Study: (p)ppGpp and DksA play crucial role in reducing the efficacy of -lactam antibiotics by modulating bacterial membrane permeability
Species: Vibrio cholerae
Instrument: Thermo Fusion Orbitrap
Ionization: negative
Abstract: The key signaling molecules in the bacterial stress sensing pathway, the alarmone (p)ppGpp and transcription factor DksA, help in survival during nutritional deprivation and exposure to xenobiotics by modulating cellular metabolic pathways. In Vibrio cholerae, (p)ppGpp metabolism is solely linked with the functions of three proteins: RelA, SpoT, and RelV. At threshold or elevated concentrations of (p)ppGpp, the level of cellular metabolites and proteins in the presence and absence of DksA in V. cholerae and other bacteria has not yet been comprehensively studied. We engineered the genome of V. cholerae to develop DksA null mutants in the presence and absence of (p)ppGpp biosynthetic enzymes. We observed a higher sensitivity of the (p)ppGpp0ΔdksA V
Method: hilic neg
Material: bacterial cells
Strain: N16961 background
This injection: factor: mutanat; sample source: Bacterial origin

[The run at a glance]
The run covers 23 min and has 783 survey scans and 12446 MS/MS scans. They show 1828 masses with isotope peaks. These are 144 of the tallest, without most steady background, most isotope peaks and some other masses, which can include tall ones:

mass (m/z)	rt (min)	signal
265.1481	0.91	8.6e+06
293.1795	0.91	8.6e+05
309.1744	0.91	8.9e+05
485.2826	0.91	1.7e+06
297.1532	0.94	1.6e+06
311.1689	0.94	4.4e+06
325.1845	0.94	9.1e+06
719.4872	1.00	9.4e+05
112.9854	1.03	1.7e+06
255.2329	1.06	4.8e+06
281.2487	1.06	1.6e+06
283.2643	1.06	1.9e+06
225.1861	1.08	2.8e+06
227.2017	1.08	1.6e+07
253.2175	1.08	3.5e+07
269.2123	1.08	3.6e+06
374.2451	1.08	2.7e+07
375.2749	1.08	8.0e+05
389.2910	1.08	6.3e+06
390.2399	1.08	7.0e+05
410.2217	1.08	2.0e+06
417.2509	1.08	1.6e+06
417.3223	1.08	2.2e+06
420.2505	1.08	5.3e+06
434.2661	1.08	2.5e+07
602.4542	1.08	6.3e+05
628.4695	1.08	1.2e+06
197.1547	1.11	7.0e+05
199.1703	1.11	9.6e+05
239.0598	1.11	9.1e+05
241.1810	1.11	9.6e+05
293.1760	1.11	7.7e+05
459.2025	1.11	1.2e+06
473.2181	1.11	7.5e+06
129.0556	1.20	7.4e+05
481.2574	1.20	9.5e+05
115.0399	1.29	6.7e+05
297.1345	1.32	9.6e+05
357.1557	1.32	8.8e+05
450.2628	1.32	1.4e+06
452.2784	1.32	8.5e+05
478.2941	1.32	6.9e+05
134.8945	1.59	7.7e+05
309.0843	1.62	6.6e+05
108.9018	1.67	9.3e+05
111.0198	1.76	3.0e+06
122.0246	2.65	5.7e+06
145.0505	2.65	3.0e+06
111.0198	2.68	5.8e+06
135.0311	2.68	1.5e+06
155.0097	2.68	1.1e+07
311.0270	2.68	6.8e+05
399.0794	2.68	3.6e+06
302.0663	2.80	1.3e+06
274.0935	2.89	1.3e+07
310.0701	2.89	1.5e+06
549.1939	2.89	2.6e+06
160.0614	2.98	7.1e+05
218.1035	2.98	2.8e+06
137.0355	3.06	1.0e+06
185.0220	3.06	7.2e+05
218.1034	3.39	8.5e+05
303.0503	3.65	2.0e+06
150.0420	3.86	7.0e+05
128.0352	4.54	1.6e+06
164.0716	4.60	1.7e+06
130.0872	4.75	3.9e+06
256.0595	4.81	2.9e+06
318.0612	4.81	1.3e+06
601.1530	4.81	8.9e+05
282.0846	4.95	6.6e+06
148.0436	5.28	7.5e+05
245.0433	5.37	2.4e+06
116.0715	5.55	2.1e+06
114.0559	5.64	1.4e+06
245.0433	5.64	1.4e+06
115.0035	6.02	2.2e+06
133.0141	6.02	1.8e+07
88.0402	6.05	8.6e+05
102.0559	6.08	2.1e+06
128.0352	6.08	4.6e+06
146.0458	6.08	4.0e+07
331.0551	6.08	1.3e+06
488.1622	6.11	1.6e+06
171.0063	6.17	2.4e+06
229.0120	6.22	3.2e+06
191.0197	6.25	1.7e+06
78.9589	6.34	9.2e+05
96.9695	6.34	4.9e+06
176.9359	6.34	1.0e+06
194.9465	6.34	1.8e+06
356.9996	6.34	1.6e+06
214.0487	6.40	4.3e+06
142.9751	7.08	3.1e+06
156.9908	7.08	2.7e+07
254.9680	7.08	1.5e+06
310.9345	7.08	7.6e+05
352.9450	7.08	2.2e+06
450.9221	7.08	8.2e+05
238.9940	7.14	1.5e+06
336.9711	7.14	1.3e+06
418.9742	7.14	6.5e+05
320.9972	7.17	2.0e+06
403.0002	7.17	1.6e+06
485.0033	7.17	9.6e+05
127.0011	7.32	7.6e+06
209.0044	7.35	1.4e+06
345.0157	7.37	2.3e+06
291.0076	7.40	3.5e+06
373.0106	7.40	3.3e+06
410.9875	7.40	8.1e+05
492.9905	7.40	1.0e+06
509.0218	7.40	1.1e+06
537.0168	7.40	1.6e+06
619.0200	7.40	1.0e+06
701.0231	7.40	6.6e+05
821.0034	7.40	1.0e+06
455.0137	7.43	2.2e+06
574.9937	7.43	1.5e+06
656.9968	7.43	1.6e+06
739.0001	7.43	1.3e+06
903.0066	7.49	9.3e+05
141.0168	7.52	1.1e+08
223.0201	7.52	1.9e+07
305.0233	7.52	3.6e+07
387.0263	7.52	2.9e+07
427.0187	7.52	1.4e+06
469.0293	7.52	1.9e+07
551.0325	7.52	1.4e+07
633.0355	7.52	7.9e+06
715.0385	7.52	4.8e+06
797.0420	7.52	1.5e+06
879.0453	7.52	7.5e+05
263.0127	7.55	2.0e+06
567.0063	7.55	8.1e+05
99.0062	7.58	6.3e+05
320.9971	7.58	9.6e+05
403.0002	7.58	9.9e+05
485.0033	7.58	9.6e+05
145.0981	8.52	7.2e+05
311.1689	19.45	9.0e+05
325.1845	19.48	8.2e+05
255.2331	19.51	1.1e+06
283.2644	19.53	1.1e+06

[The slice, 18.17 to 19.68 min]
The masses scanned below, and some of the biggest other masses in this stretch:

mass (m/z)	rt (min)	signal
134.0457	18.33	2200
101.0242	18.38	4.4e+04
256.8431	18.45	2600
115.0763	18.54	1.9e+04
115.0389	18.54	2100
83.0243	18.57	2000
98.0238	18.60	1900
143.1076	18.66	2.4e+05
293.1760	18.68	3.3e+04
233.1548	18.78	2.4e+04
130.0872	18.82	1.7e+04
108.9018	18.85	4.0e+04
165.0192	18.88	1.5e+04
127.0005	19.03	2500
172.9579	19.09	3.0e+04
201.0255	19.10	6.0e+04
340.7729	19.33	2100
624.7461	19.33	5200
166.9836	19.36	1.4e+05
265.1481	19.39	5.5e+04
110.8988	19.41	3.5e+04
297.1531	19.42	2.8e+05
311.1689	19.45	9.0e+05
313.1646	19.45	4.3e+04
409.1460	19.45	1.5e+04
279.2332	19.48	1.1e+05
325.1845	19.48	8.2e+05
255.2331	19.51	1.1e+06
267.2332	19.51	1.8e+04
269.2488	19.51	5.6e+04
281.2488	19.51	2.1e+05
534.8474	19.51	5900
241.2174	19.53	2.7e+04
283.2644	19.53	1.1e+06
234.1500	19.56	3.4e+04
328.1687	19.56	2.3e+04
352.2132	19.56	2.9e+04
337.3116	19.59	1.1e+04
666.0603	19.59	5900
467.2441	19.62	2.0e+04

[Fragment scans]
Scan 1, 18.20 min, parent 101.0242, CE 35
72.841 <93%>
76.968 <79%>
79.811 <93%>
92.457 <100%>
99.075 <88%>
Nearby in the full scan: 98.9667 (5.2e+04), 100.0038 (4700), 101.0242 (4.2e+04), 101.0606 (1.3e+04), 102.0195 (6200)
Tentative composition C4H5O3-. A better scan would help confirm this. Much of the strong signal is not assigned to this ion.

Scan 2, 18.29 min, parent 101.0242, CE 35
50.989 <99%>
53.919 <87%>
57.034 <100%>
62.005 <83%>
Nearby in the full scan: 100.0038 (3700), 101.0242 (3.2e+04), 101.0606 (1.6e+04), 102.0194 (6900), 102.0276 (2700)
The ion is C4H5O3-. A better scan would help confirm this. Much of the strong signal is not assigned to this ion.

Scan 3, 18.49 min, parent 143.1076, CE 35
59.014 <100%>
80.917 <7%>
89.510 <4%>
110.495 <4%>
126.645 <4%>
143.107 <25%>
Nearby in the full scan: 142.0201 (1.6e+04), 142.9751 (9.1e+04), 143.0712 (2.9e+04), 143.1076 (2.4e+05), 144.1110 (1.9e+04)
Ion C8H15O2-, likely [M-H]- of C8H16O2; structure open. (p = 0.85).
Possible structures for C8H16O2 [M-H]- (probability):
- octanoate, CCCCCCCC(=O)O (27%)
- Hexyl acetate, CCCCCCOC(C)=O (6%)
- not listed (67%)
Peaks:
- 143.107 C8H15O2- (precursor)
- 59.014 C2H3O2-

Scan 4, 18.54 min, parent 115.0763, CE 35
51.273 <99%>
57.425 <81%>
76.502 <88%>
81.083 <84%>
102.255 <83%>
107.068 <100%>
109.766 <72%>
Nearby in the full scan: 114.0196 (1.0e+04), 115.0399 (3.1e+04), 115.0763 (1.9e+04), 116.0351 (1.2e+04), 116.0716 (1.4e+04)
Tentative composition C6H11O2-. A better scan would help confirm this. Much of the strong signal is not assigned to this ion. The spectrum may be mixed.

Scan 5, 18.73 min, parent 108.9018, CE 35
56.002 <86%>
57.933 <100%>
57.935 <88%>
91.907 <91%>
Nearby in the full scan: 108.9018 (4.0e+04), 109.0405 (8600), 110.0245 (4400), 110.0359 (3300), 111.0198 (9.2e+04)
Reads as inorganic or metal-containing ion. (p = 0.65)

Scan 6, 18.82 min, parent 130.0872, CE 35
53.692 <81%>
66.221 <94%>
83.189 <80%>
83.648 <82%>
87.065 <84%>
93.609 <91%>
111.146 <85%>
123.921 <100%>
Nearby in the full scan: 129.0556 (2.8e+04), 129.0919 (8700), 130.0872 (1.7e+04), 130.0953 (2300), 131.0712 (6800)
Tentative composition C6H12NO2-. Much of the strong signal is not assigned to this ion.

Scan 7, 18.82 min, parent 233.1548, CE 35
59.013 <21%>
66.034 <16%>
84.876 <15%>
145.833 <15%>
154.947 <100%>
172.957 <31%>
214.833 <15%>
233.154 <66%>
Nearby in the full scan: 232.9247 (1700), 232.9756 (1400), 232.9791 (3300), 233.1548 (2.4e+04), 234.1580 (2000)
Tentative composition C15H21O2-. A better scan would help confirm this. Much of the strong signal is not assigned to this ion.

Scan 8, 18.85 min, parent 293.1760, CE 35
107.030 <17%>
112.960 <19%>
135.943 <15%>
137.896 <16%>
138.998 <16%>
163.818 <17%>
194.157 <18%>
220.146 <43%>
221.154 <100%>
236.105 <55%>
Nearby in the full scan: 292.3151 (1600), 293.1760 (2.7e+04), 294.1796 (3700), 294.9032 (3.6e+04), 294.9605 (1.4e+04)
The ion is C17H25O4-. A better scan would help confirm this. (p = 0.96).
Peaks:
- 236.105 C13H16O4-•
- 221.154 C14H21O2-
- 220.146 C14H20O2-•

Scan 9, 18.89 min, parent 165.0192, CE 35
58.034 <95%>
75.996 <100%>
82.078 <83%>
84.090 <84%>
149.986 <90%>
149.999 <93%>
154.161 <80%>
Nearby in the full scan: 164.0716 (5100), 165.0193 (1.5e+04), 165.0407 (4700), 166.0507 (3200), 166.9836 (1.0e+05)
Tentative composition C8H5O4-. Much of the strong signal is not assigned to this ion.

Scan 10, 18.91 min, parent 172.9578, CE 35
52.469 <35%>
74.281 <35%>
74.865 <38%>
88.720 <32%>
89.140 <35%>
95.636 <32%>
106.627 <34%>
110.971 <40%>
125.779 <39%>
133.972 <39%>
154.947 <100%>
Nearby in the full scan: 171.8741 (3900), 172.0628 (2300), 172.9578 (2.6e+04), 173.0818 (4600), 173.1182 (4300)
Reads as inorganic or metal-containing ion. A better scan would help confirm this. (p = 0.78)

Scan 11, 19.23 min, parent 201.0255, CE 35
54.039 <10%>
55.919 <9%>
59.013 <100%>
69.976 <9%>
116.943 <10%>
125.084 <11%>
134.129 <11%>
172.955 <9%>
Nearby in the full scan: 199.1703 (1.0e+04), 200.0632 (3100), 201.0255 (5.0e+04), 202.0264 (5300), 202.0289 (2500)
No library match. No confident formula.

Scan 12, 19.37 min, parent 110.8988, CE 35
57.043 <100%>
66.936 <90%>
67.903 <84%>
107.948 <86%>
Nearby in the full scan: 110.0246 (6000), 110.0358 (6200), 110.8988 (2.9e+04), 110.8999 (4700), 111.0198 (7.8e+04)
Reads as inorganic or metal-containing ion. (p = 0.65) The spectrum may be mixed.

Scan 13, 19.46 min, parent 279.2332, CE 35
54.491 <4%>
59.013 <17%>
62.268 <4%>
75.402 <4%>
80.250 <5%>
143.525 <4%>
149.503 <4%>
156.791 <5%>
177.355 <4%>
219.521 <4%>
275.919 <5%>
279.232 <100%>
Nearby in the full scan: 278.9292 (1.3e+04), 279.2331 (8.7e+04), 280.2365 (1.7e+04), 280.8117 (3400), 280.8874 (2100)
The ion is C18H31O2-. A better scan would help confirm this.

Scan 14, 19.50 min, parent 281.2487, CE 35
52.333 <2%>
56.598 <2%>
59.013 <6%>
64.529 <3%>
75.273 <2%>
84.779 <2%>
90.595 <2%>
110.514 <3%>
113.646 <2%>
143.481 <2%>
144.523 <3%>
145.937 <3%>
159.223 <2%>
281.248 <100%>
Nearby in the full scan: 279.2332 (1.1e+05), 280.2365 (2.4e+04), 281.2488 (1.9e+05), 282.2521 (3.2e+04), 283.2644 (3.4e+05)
The ion is C18H33O2-. A better scan would help confirm this.

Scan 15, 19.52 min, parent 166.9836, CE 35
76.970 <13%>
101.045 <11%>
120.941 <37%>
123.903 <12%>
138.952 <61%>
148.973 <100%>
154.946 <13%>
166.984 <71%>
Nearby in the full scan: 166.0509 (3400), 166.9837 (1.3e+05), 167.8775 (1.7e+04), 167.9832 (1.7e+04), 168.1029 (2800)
Reads as inorganic or metal-containing ion. (p = 0.80)

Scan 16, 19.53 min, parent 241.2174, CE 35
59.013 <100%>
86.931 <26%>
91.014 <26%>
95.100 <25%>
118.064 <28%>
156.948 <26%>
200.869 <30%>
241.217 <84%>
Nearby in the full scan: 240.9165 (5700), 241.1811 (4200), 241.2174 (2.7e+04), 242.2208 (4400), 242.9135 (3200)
The ion is C15H29O2-.

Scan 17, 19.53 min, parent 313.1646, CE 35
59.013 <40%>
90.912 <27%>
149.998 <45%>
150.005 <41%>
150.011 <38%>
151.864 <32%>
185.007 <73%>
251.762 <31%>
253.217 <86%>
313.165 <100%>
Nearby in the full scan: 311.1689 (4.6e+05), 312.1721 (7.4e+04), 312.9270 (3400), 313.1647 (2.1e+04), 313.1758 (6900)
Tentative composition C17H27O3S-. The selected precursor is its M+2 isotope peak.

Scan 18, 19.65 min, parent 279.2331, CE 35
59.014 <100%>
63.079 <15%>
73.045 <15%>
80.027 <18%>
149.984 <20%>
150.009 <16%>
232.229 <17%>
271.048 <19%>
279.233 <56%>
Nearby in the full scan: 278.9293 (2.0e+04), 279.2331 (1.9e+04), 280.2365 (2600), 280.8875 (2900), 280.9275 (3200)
Tentative composition C18H31O2-. (p = 0.65) The spectrum may be mixed.
Peaks:
- 279.233 C18H31O2- (precursor)
- 80.027 C5H4O-•
- 59.014 C2H3O2-

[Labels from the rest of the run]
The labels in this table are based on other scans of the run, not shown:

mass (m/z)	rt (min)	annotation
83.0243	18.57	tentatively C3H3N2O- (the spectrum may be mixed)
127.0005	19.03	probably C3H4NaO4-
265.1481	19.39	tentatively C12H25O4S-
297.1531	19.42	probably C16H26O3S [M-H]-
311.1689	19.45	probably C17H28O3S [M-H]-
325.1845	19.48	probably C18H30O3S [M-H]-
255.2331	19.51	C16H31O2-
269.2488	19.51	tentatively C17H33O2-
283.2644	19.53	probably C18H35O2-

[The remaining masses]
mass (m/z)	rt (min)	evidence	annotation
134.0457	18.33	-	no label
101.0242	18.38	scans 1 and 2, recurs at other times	tentatively C4H5O3- (the spectrum may be mixed) (perhaps background, or a peak's tail)
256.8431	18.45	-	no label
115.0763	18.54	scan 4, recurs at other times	tentatively C6H11O2- (the spectrum may be mixed) (perhaps background, or a peak's tail)
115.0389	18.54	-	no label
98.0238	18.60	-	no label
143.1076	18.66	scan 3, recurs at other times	probably C8H16O2 [M-H]- (perhaps background, or a peak's tail)
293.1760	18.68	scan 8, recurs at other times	probably C17H25O4- (perhaps background, or a peak's tail)
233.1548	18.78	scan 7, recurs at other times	tentatively C15H21O2- (the spectrum may be mixed) (perhaps background, or a peak's tail)
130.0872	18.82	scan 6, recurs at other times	tentatively C6H12NO2- (the spectrum may be mixed) (perhaps background, or a peak's tail)
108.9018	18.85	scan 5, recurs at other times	probably an inorganic or metal-containing ion (perhaps background, or a peak's tail)
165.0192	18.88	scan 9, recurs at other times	tentatively C8H5O4- (the spectrum may be mixed) (perhaps background, or a peak's tail)
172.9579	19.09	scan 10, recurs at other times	probably an inorganic or metal-containing ion (perhaps background, or a peak's tail)
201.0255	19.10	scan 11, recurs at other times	no label (perhaps background, or a peak's tail)
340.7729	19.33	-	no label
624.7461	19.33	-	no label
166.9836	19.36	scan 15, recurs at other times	probably an inorganic or metal-containing ion (perhaps background, or a peak's tail)
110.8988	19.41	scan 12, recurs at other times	probably an inorganic or metal-containing ion (perhaps background, or a peak's tail)
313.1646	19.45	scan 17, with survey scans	probably an isotope peak of 311.1689
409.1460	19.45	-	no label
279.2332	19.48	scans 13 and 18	probably C18H31O2-
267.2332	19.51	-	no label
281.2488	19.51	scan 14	probably C18H33O2-
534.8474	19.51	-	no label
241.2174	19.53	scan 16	probably C15H29O2-
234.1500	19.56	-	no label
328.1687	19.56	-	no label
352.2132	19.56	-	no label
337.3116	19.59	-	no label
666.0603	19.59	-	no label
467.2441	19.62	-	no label